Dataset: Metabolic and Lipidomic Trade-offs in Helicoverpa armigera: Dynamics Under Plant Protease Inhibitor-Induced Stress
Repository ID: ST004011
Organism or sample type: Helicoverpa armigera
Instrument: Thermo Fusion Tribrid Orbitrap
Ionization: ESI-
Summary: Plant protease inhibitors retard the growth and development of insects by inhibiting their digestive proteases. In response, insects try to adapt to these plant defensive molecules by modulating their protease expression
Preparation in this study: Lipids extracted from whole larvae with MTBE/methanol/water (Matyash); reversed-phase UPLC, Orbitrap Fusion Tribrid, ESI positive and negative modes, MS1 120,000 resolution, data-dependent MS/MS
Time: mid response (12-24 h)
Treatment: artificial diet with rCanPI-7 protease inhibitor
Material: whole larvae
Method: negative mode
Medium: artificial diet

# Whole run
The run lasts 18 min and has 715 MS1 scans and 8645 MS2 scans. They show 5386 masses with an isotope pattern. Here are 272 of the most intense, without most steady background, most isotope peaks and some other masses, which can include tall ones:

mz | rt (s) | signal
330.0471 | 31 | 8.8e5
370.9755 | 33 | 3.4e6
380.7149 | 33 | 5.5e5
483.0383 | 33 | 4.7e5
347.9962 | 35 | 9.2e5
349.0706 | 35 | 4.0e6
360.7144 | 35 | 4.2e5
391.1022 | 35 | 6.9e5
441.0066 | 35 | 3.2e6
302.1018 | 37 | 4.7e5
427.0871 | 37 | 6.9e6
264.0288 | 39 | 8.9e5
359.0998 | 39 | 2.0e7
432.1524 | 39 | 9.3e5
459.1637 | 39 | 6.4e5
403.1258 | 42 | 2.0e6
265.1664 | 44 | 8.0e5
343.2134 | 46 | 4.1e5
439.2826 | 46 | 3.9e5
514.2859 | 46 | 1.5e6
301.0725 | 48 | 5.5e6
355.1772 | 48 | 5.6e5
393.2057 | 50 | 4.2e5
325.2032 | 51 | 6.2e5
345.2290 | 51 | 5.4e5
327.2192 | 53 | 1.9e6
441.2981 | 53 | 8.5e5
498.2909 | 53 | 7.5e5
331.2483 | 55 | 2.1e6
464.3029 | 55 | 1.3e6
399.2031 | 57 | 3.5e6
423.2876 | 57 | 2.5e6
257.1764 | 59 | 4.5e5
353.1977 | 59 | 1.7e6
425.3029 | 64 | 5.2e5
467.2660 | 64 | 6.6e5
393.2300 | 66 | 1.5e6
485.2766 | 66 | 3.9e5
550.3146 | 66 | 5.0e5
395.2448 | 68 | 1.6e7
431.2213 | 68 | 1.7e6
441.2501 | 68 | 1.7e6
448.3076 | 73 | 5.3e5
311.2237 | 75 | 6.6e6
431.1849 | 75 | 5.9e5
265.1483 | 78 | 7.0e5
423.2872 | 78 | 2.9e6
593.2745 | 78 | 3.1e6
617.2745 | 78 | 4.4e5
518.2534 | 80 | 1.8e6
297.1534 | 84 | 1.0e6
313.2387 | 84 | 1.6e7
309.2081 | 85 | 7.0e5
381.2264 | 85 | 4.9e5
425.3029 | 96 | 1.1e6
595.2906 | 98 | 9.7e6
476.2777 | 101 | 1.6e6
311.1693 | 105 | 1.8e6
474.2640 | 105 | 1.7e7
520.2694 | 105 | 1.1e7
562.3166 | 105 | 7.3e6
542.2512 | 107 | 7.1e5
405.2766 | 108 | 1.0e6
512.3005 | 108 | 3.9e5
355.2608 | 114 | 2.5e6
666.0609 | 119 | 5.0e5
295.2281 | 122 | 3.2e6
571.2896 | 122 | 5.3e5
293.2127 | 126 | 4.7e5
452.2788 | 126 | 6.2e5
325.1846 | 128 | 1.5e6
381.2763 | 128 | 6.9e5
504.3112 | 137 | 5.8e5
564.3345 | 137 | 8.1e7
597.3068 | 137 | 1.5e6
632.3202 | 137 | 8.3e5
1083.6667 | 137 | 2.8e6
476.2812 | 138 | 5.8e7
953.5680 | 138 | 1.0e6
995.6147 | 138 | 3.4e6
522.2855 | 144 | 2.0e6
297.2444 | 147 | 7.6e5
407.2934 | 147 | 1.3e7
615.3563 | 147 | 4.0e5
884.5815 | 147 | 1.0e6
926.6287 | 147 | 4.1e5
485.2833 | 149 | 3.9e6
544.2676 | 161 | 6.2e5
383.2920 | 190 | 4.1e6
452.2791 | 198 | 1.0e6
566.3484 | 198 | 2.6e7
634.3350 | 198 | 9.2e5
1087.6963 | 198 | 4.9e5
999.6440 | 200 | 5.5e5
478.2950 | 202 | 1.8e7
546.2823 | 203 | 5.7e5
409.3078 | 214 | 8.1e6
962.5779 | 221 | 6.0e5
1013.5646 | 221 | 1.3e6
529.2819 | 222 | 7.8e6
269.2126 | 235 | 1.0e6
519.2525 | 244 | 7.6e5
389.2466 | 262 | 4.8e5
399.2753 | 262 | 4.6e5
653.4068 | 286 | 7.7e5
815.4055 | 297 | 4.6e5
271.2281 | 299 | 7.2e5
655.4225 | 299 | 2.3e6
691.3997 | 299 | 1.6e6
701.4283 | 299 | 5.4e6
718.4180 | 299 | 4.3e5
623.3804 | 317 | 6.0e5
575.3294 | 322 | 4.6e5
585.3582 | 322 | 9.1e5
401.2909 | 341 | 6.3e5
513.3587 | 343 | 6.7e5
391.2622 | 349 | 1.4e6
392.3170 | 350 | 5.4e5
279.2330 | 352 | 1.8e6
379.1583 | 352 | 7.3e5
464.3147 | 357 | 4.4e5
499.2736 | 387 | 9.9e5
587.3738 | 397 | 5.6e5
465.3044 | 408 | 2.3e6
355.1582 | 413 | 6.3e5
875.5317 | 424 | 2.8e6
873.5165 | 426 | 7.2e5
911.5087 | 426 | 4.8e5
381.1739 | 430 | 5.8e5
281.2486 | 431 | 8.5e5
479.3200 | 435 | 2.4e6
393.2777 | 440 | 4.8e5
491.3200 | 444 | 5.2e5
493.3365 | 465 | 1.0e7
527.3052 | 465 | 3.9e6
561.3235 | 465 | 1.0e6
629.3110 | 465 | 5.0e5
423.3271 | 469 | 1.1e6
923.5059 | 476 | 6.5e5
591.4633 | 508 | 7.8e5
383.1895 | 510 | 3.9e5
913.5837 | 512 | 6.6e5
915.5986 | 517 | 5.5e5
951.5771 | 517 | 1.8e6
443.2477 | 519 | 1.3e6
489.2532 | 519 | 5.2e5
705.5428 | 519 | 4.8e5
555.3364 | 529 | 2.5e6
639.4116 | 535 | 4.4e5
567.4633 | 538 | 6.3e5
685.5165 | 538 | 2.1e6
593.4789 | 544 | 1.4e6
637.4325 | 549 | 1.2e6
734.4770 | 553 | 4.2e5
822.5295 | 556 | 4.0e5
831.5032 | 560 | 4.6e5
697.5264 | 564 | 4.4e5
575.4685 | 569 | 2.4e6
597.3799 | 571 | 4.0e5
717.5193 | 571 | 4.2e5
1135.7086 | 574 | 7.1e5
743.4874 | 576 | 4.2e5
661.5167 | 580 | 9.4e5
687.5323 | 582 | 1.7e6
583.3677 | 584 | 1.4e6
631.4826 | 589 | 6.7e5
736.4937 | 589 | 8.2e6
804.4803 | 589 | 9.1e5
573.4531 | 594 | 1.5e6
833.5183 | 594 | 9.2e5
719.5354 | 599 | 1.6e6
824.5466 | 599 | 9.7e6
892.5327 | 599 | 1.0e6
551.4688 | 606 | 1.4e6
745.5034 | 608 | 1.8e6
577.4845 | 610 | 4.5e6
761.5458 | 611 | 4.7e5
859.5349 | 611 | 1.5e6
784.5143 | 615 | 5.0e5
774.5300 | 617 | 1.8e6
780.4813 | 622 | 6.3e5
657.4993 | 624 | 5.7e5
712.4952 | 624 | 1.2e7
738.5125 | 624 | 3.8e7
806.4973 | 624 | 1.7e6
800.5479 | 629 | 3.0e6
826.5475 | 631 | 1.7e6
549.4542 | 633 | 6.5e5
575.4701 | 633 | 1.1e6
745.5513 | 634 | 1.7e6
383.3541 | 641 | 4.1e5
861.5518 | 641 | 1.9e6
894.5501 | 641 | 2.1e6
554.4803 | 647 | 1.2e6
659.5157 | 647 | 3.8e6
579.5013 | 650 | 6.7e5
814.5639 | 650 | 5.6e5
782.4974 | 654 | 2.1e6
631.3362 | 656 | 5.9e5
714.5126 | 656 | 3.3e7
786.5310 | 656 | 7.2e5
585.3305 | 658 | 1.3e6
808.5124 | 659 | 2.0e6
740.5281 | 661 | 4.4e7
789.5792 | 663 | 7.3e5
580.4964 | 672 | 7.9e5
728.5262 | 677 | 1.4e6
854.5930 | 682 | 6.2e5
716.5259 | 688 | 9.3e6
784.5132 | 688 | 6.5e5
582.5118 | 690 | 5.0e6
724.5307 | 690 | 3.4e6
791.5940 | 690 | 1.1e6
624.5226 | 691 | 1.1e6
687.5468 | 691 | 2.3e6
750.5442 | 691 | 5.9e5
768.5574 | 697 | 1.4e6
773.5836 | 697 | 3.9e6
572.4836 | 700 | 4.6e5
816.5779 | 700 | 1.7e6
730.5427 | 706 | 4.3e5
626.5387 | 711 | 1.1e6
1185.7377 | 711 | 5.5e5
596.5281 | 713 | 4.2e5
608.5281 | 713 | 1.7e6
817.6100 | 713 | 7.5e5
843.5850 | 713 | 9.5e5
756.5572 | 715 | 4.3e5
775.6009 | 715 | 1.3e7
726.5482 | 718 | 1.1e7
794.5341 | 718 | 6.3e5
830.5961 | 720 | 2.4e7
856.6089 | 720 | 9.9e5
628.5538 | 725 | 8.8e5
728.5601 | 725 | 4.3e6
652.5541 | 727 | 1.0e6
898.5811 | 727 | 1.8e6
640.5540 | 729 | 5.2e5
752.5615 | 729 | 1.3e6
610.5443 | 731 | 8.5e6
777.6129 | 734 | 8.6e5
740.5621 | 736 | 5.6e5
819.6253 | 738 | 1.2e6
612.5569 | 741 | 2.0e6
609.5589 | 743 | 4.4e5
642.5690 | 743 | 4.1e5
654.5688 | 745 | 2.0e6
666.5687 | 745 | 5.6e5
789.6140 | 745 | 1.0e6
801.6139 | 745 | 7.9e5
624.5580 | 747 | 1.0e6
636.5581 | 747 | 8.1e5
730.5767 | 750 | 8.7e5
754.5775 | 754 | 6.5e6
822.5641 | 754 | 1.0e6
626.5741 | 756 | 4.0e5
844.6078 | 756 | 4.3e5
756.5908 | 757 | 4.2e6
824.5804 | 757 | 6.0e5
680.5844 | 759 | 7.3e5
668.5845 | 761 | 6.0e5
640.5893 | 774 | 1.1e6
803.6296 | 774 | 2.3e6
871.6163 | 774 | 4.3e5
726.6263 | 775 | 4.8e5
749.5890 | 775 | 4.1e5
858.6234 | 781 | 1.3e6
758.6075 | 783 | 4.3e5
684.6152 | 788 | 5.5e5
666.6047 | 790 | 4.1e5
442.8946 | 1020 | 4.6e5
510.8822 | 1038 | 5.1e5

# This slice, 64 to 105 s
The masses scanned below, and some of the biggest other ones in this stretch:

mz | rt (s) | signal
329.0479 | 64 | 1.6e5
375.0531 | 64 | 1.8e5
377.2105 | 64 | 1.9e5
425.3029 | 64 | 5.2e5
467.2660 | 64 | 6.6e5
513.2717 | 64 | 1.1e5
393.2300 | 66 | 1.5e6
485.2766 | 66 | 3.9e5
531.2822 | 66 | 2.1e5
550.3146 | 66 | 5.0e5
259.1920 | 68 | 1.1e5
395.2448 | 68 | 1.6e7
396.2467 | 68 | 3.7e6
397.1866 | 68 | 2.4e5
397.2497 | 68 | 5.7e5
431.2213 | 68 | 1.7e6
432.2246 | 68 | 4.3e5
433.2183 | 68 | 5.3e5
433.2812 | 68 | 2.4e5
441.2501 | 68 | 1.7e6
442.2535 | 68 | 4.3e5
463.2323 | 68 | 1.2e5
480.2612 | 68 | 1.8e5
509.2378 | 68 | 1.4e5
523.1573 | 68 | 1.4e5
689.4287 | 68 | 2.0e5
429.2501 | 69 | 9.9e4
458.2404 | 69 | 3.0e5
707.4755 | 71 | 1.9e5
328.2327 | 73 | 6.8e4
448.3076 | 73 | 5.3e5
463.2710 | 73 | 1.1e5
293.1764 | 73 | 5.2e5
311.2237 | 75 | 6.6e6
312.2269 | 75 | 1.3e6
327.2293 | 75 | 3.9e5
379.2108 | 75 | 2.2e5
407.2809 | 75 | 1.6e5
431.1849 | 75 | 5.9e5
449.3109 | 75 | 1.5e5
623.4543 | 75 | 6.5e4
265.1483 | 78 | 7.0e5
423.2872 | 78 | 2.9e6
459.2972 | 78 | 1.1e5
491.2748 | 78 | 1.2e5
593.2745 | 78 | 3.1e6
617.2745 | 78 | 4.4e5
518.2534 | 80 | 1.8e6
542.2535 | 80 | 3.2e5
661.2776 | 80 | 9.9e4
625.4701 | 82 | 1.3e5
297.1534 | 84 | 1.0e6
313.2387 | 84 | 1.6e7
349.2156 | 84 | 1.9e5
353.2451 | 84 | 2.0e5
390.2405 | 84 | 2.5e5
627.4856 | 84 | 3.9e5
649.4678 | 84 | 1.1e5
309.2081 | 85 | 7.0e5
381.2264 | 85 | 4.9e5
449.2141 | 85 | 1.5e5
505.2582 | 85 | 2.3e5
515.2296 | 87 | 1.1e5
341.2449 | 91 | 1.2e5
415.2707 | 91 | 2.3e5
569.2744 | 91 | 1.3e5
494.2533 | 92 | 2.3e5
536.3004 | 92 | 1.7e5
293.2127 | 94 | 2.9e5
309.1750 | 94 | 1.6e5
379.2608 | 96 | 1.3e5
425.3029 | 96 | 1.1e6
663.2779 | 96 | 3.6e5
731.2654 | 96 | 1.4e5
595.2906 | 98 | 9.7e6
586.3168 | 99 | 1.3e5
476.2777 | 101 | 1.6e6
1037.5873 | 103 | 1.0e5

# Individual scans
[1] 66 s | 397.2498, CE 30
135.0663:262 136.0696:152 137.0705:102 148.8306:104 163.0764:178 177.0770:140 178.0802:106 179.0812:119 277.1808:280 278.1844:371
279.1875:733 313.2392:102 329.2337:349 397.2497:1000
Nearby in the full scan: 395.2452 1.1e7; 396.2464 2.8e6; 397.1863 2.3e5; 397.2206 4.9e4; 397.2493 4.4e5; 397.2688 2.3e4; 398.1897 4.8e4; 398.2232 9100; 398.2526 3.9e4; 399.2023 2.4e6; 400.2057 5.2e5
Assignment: Not annotated.

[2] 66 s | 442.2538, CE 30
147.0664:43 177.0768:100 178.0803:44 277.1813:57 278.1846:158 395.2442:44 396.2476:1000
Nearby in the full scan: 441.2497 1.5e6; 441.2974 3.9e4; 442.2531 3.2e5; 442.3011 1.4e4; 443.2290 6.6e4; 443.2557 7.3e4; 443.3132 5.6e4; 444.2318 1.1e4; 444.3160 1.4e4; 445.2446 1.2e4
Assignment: Ion formula C23H37O8-; adduct and structure open. What was isolated is the M+1 isotope of that ion.

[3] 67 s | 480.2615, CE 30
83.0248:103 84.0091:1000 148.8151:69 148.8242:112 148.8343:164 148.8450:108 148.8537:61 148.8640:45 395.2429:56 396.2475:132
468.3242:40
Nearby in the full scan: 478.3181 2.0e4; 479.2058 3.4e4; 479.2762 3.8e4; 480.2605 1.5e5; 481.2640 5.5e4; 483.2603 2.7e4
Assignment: No confident match or formula.

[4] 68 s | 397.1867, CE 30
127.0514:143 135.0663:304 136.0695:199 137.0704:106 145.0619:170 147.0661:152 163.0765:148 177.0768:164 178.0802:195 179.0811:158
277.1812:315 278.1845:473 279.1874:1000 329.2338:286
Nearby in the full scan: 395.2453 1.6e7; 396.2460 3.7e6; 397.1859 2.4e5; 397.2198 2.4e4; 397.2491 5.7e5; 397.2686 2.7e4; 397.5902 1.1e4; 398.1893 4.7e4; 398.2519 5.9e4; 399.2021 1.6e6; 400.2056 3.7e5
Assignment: Tentative composition C18H28F3O6-. This ion alone may not settle the call. The spectrum may be mixed.

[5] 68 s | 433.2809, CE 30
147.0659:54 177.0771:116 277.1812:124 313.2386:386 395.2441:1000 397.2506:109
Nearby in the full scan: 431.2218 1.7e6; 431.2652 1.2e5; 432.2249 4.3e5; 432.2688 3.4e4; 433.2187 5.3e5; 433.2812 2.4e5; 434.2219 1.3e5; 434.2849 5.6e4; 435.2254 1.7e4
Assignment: Tentative composition C22H41O8-. The spectrum may be mixed.

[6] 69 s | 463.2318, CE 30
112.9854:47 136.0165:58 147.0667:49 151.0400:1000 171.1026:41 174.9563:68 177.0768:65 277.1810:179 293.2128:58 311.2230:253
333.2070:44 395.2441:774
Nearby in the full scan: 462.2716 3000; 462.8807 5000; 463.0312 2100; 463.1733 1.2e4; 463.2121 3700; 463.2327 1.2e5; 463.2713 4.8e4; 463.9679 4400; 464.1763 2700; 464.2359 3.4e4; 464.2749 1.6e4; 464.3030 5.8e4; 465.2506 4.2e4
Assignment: Ion formula C23H36NaO8-; adduct and structure open. This ion alone may not settle the call. Confidence 0.98.
Peaks:
112.9854 = C2H2NaO4-
147.0667 = C6H11O4-
151.0400 = C8H7O3-
171.1026 = C9H15O3-
177.0768 = C7H13O5-
277.1810 = C17H25O3-
293.2128 = C18H29O3-
311.2230 = C18H31O4-
333.2070 = C20H29O4-
395.2441 = C22H35O6-

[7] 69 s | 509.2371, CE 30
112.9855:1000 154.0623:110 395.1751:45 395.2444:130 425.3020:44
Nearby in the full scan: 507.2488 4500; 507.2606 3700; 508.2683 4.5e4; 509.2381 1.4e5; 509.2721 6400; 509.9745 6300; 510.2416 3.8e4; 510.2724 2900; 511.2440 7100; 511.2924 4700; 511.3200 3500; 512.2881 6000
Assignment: Ion formula C24H38NaO10-; adduct and structure open. This ion alone may not settle the call. Confidence 0.98.
Peaks:
112.9855 = C2H2NaO4-
395.2444 = C22H35O6-

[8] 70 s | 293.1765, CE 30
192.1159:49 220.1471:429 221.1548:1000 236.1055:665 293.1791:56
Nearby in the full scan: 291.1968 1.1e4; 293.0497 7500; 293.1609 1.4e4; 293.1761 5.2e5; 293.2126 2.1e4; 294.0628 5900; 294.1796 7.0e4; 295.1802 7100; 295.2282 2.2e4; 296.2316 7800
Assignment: Ion formula C17H25O4-; adduct and structure open. Confidence 1.00.
Peaks:
220.1471 = C14H20O2-•
221.1548 = C14H21O2-
236.1055 = C13H16O4-•
293.1791 = precursor

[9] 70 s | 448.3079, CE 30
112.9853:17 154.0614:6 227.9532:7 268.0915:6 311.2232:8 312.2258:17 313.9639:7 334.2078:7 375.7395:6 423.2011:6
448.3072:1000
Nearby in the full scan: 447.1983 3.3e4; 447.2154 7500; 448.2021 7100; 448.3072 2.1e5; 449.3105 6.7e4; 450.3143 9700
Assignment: Tentative composition C26H42NO5-. This scan alone may not settle the call.

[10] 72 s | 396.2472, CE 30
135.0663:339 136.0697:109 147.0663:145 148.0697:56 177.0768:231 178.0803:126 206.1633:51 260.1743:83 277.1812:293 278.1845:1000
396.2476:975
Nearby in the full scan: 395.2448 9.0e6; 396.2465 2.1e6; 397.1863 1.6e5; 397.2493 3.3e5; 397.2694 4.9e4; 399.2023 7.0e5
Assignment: Tentative composition C22H35O6-. What was isolated is the M+1 isotope of that ion.

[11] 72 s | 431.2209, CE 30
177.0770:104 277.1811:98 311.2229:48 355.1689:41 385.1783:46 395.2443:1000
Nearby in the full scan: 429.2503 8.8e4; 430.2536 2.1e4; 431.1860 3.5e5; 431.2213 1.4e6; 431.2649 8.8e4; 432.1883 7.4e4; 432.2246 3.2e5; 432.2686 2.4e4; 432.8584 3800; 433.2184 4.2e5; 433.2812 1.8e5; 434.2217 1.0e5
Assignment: [M+Cl]- of C22H36O6; best candidate, uncertain: CC(C)(C)c1cc(CCC(=O)OCC(CO)(CO)CO)cc(C(C)(C)C)c1O. Confidence 0.50.
Peaks:
177.0770 = C7H13O5-
277.1811 = C17H25O3-
311.2229 = C18H31O4-
355.1689 = C19H28ClO4-
385.1783 = C20H30ClO5-
395.2443 = C22H35O6-
Chance of each structure for C22H36O6 [M+Cl]-:
CC(C)(C)c1cc(CCC(=O)OCC(CO)(CO)CO)cc(C(C)(C)C)c1O, p=50%
CC(C)(C)c1cc(CCC(=O)C(O)C(CO)(CO)CO)cc(C(C)(C)C)c1O, p=4%
CCCCc1cc(CCC(=O)OCC(CO)(CO)CO)cc(CCCC)c1O, p=3%
none of these, p=43%

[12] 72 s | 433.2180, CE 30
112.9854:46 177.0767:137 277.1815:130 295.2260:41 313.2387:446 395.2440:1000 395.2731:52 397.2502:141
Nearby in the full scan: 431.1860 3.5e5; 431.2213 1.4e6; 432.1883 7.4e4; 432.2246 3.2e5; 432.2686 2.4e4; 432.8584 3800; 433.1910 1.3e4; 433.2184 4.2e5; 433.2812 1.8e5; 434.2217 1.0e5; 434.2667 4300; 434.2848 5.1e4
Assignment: Tentative composition C22H36ClO6-. What was isolated is the M+2 isotope of that ion. Confidence 0.73.

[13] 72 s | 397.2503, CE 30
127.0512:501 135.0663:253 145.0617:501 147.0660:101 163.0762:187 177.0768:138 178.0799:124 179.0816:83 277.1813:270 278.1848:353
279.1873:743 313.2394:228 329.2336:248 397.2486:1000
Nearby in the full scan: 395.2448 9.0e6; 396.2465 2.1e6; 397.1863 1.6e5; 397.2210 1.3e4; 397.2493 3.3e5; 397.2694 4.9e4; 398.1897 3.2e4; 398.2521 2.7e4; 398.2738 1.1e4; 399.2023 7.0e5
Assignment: Unknown.

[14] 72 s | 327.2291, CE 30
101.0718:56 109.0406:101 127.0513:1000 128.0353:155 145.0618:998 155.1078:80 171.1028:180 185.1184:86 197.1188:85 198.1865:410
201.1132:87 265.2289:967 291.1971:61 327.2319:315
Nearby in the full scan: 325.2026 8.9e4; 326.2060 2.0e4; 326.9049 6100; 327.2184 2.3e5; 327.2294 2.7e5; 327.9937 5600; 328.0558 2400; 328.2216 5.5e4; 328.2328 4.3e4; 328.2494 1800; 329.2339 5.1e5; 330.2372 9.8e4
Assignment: [M-H]- of C17H32N2O4: 5-amino-2-(dodecanoylamino)-5-oxopentanoic acid, CCCCCCCCCCCC(=O)NC(CCC(N)=O)C(=O)O, or an isomer much like it. Confidence 0.90.
Peaks:
101.0718 = C4H9N2O-
109.0406 = C5H5N2O-
127.0513 = C5H7N2O2-
128.0353 = C5H6NO3-
145.0618 = C5H9N2O3-
155.1078 = C9H15O2-
171.1028 = C9H15O3-
185.1184 = C10H17O3-
197.1188 = C11H17O3-
198.1865 = C12H24NO-
201.1132 = C10H17O4-
265.2289 = C16H29N2O-
327.2319 = precursor
Chance of each structure for C17H32N2O4 [M-H]-:
5-amino-2-(dodecanoylamino)-5-oxopentanoic acid, CCCCCCCCCCCC(=O)NC(CCC(N)=O)C(=O)O, p=43%
none of these, p=57%

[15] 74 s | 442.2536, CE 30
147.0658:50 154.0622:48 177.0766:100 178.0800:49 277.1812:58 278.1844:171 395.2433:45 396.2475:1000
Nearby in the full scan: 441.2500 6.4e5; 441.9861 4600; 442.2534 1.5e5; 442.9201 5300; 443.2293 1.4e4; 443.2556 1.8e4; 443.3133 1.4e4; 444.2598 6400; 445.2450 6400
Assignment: Ion formula C23H37O8-; adduct and structure open. What was isolated is the M+1 isotope of that ion.

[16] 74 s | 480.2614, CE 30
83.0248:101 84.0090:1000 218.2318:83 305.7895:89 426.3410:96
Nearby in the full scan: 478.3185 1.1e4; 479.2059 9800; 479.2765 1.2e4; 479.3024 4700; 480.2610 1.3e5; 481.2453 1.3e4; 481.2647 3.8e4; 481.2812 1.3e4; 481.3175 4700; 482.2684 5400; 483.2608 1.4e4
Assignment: Not annotated.

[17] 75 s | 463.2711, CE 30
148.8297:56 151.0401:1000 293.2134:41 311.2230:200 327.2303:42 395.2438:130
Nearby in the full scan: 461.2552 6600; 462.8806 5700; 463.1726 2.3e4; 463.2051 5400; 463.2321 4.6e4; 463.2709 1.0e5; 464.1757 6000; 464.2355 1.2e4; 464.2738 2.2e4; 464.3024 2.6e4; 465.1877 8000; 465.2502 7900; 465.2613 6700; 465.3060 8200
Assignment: Ion formula C26H39O7-; adduct and structure open. Confidence 0.99.
Peaks:
151.0401 = C8H7O3-
293.2134 = C18H29O3-
311.2230 = C18H31O4-
395.2438 = C22H35O6-

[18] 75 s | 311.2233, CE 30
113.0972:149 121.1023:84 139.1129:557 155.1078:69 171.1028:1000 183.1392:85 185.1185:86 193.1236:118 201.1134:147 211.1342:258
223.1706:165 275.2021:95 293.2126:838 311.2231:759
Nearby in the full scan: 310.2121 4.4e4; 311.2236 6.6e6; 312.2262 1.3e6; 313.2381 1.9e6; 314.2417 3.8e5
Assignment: Ion formula C18H31O4-; adduct and structure open. May be an in-source fragment. Confidence 1.00.
Peaks:
113.0972 = C7H13O-
121.1023 = C9H13-
139.1129 = C9H15O-
155.1078 = C9H15O2-
171.1028 = C9H15O3-
183.1392 = C11H19O2-
185.1185 = C10H17O3-
193.1236 = C12H17O2-
201.1134 = C10H17O4-
211.1342 = C12H19O3-
223.1706 = C14H23O2-
275.2021 = C18H27O2-
293.2126 = C18H29O3-
311.2231 = precursor

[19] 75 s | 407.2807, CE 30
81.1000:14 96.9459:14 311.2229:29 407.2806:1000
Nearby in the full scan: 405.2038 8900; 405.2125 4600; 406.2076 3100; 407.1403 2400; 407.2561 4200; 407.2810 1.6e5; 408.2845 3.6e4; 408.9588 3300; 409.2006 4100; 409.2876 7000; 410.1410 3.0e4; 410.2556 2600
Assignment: Ion formula C24H39O5-; adduct and structure open. Confidence 0.93.
Peaks:
311.2229 = C18H31O4-
407.2806 = precursor

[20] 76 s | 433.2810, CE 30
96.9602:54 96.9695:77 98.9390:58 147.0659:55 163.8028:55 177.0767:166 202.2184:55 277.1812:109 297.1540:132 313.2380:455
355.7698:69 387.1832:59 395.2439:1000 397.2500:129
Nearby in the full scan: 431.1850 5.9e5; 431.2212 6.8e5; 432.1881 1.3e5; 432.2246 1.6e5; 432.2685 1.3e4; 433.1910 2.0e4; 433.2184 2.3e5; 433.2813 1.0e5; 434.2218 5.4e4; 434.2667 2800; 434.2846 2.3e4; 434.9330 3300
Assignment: Tentative composition C22H41O8-. The spectrum may be mixed.

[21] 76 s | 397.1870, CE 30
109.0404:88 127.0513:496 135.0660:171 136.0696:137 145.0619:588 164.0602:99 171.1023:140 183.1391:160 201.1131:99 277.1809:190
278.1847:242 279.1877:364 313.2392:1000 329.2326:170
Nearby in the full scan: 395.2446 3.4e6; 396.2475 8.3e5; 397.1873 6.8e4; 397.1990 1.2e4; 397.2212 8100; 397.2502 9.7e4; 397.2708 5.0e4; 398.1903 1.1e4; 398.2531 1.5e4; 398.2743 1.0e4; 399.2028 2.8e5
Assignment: Unknown. The spectrum may be mixed.

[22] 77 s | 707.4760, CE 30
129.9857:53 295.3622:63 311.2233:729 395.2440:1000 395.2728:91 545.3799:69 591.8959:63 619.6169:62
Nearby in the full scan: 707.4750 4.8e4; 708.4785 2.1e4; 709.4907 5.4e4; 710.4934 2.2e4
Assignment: Tentative composition C40H67O10-. Confidence 0.51.
Peaks:
311.2233 = C18H31O4-
395.2440 = C22H35O6-

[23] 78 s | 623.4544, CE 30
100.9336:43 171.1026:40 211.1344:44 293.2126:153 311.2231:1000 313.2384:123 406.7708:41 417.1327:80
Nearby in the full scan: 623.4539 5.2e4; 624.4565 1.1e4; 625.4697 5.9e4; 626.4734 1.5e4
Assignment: Appears at about the same time as scan 18, and together they fit one molecule, C18H32O4, as [M-H]- there and [2M-H]- here. So this ion is probably C36H63O8-.
Peaks:
171.1026 = C9H15O3-
211.1344 = C12H19O3-
293.2126 = C18H29O3-
311.2231 = C18H31O4-
313.2384 = C18H33O4-

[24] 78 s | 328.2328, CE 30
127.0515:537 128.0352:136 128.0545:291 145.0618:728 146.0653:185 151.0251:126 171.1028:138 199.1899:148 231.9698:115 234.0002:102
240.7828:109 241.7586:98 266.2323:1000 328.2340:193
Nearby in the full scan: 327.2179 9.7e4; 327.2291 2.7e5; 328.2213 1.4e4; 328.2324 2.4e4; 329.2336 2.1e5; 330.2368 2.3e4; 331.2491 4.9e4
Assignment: Tentative composition C17H31N2O4-. What was isolated is the M+1 isotope of that ion.

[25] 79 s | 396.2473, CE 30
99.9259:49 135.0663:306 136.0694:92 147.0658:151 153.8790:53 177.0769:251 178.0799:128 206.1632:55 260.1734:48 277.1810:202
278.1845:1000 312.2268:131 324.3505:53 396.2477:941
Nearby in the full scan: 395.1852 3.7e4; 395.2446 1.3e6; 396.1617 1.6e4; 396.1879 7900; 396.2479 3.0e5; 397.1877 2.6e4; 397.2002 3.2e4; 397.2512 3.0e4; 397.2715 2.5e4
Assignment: Tentative composition C22H35O6-. What was isolated is the M+1 isotope of that ion.

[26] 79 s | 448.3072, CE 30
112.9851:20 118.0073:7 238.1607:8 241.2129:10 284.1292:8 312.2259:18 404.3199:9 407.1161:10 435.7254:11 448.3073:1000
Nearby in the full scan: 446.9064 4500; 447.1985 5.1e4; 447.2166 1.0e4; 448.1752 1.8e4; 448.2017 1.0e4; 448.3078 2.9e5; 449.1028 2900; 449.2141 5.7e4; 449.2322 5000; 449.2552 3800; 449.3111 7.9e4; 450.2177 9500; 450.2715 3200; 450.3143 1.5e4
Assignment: Tentative composition C26H42NO5-.

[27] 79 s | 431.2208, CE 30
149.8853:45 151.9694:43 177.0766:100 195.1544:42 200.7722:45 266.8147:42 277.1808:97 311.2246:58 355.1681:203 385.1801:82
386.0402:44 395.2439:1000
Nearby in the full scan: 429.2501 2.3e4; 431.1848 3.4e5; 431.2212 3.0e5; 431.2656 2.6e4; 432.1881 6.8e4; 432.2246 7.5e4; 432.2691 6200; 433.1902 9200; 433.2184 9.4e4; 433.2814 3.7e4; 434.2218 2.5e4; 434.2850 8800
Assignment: C22H36ClO6-; most likely C22H36O6 as [M+Cl]-. No structure assigned. Confidence 0.73. The spectrum may be mixed.
Peaks:
177.0766 = C7H13O5-
277.1808 = C17H25O3-
355.1681 = C19H28ClO4-
385.1801 = C20H30ClO5-
395.2439 = C22H35O6-
Chance of each structure for C22H36O6 [M+Cl]-:
CC(C)(C)c1cc(CCC(=O)OCC(CO)(CO)CO)cc(C(C)(C)C)c1O, p=51%
CC(C)(C)c1cc(CCC(=O)C(O)C(CO)(CO)CO)cc(C(C)(C)C)c1O, p=4%
CCCCc1cc(CCC(=O)OCC(CO)(CO)CO)cc(CCCC)c1O, p=3%
none of these, p=42%

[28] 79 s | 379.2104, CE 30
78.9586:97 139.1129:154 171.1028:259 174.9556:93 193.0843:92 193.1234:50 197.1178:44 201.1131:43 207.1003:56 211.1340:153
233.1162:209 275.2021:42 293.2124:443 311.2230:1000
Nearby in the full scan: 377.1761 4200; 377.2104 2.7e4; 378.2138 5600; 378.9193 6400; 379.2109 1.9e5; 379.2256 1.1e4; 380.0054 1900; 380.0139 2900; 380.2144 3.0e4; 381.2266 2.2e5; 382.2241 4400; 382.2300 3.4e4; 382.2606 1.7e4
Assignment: Comes out with scan 18, and the two masses fit one molecule, C18H32O4, as [M-H]- there and [M-H+HCOONa]- here. Tentatively the lipid FA 18:2;O2 (C18H32O4, [M-H+HCOONa]-). This ion alone may not settle the call. Confidence 0.54.
Peaks:
139.1129 = C9H15O-
171.1028 = C9H15O3-
193.0843 = C9H14NaO3-
193.1234 = C12H17O2-
197.1178 = C11H17O3-
201.1131 = C10H17O4-
207.1003 = C10H16NaO3-
211.1340 = C12H19O3-
233.1162 = C12H18NaO3-
275.2021 = C18H27O2-
293.2124 = C18H29O3-
311.2230 = C18H31O4-

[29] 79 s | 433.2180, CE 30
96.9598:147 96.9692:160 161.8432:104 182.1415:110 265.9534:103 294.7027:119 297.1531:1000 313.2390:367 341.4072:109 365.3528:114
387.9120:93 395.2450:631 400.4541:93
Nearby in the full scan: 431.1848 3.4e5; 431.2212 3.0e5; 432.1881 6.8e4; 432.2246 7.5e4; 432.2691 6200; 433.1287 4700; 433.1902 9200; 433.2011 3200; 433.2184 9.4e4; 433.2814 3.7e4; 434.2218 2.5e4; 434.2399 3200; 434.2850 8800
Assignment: Tentative composition C22H36ClO6-. What was isolated is the M+2 isotope of that ion.

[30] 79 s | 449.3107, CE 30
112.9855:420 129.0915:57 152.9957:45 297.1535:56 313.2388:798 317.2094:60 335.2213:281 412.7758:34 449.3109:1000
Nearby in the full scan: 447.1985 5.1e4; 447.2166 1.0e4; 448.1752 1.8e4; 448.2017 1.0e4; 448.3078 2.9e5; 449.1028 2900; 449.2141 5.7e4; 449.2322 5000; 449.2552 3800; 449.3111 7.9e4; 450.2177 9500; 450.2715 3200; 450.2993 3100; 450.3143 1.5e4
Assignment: Tentatively glycodeoxycholic acid, CC(CCC(=O)NCC(=O)O)C1CCC2C3CCC4CC(O)CCC4(C)C3CC(O)C12C or a related isomer (C26H43NO5, [M-H]-). What was isolated is the M+1 isotope of that ion. Confidence 0.56.

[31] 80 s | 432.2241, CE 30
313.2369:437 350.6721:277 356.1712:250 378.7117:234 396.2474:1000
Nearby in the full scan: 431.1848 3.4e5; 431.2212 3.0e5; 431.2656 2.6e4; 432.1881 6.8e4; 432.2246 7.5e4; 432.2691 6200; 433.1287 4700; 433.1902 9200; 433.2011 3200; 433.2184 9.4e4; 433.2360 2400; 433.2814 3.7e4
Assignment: Tentative composition C22H36ClO6-. What was isolated is the M+1 isotope of that ion.

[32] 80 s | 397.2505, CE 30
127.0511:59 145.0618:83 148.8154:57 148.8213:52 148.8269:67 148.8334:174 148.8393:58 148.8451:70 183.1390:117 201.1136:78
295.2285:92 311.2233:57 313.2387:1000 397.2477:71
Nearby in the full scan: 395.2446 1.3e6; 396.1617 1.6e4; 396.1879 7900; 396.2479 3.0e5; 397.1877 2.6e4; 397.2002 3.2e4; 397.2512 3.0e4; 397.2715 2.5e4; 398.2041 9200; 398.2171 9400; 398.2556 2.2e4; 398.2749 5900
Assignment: Tentative composition C22H35O6-. What was isolated is the M+2 isotope of that ion. Confidence 0.65. The spectrum may be mixed.

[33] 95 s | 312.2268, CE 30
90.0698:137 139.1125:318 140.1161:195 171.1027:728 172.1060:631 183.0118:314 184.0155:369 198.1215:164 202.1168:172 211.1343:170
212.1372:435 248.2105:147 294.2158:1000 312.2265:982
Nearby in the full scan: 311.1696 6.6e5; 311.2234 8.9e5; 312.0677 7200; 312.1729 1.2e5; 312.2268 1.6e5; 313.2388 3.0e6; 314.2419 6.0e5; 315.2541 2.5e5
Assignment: Ion formula C18H31O4-; adduct and structure open. What was isolated is the M+1 isotope of that ion.

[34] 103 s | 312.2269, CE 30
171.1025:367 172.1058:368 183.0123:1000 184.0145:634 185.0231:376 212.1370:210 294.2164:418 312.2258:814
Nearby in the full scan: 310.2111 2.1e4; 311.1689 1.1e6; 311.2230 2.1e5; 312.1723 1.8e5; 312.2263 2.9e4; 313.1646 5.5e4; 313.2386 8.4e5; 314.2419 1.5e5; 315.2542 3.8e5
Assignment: Ion formula C18H31O4-; adduct and structure open. What was isolated is the M+1 isotope of that ion. The spectrum may be mixed.

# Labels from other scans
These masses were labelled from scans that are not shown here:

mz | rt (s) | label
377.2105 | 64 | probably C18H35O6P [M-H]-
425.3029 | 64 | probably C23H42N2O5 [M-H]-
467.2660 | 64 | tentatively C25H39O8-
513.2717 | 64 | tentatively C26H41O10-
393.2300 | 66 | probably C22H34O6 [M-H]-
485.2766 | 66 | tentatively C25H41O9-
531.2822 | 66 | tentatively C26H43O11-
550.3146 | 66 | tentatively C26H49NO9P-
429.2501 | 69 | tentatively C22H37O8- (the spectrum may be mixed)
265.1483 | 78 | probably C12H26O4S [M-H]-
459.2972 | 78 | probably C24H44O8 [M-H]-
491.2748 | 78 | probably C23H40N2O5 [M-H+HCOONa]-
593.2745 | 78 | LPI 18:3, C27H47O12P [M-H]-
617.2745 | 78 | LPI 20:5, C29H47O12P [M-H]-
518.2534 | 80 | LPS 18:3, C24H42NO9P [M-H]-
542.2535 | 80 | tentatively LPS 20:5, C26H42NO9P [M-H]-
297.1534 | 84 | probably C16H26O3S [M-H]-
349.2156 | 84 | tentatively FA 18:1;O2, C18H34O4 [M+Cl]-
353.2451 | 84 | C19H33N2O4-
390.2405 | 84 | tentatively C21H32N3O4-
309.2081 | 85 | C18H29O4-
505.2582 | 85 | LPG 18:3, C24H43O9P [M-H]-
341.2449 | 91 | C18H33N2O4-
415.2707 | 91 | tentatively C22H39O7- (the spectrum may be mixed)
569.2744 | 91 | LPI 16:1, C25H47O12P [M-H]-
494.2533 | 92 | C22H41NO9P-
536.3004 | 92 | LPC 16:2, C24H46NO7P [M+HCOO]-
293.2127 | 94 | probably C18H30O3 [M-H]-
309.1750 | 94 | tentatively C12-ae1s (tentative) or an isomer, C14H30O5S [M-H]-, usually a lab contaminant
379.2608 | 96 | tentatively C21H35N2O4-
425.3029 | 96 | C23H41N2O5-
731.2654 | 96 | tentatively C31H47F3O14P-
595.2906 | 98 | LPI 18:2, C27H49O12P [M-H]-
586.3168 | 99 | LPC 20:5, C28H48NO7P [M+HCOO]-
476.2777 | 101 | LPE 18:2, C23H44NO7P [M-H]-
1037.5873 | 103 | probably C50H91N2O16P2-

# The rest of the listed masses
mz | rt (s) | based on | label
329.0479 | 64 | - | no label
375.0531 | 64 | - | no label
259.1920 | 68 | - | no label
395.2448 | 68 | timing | probably [M-H]- of the molecule that gives 431.2213 (C22H36O6), usually a lab contaminant
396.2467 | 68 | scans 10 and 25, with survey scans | probably an isotope peak of 395.2448
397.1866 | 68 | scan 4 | tentatively C18H28F3O6- (the spectrum may be mixed)
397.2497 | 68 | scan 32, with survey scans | probably an isotope peak of 395.2448
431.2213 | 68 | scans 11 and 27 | tentatively CC(C)(C)c1cc(CCC(=O)OCC(CO)(CO)CO)cc(C(C)(C)C)c1O, C22H36O6 [M+Cl]-, usually a lab contaminant
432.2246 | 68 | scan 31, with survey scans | probably an isotope peak of 431.2213
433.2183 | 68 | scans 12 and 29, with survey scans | probably an isotope peak of 431.2213
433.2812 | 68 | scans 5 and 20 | tentatively C22H41O8- (the spectrum may be mixed)
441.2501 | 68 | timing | probably [M+HCOO]- of the molecule that gives 431.2213 (C22H36O6), usually a lab contaminant
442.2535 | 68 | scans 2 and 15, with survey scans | probably an isotope peak of 441.2501
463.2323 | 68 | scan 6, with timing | probably [M-H+HCOONa]- of the molecule that gives 431.2213 (C22H36O6), usually a lab contaminant
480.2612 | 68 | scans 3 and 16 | no label
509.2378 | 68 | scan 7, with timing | probably C24H38NaO10-, though it may just be [M+CF3COO]- of the molecule that gives 431.2213 (C22H36O6), usually a lab contaminant
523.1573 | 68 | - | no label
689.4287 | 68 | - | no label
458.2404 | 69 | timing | probably [M+NO3]- of the molecule that gives 431.2213 (C22H36O6), usually a lab contaminant
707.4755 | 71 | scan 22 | tentatively C40H67O10-
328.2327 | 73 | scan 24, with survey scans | probably an isotope peak of 327.2293
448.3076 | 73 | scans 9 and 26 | tentatively C26H42NO5-
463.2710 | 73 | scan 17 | C26H39O7-
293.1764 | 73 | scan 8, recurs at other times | C17H25O4- (perhaps background, or a peak's tail)
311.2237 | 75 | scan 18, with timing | probably [M-H]- of the molecule that gives 379.2108 (tentatively FA 18:2;O2)
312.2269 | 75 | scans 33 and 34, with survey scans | probably an isotope peak of 311.2237
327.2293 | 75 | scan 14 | 5-amino-2-(dodecanoylamino)-5-oxopentanoic acid or an isomer, C17H32N2O4 [M-H]-
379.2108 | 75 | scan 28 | tentatively FA 18:2;O2, C18H32O4 [M-H+HCOONa]-
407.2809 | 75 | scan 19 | C24H39O5-
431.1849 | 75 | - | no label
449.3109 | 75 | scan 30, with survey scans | probably an isotope peak of 448.3076
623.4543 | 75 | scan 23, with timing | probably [2M-H]- of the molecule that gives 379.2108 (tentatively FA 18:2;O2)
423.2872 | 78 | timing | probably [M-H]- of the molecule that gives 491.2748 (C23H40N2O5)
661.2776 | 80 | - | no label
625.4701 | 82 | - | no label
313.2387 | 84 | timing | probably [M-H]- of the molecule that gives 349.2156 (tentatively FA 18:1;O2)
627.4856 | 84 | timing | probably [2M-H]- of the molecule that gives 349.2156 (tentatively FA 18:1;O2)
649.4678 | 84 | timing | probably [2M+Na-2H]- of the molecule that gives 349.2156 (tentatively FA 18:1;O2)
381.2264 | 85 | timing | probably [M-H+HCOONa]- of the molecule that gives 349.2156 (tentatively FA 18:1;O2)
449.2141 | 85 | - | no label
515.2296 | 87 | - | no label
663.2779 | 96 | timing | probably [M-H+HCOONa]- of the molecule that gives 595.2906 (LPI 18:2)

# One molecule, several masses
- At 68 s, 5 masses probably come from one molecule, tentatively CC(C)(C)c1cc(CCC(=O)OCC(CO)(CO)CO)cc(C(C)(C)C)c1O (C22H36O6), usually a lab contaminant: 431.2213 [M+Cl]-, 395.2448 [M-H]-, 441.2501 [M+HCOO]-, 458.2404 [M+NO3]- and 463.2323 [M-H+HCOONa]-.
- At 75 s, 3 masses probably come from one molecule, tentatively FA 18:2;O2 (C18H32O4): 379.2108 [M-H+HCOONa]-, 311.2237 [M-H]- and 623.4543 [2M-H]-.
- At 78 s, 2 masses probably come from one molecule, C23H40N2O5: 491.2748 [M-H+HCOONa]- and 423.2872 [M-H]-.
- At 84 s, 5 masses probably come from one molecule, tentatively FA 18:1;O2 (C18H34O4): 349.2156 [M+Cl]-, 313.2387 [M-H]-, 381.2264 [M-H+HCOONa]-, 627.4856 [2M-H]- and 649.4678 [2M+Na-2H]-.
- At 98 s, 2 masses probably come from one molecule, LPI 18:2 (C27H49O12P): 595.2906 [M-H]- and 663.2779 [M-H+HCOONa]-.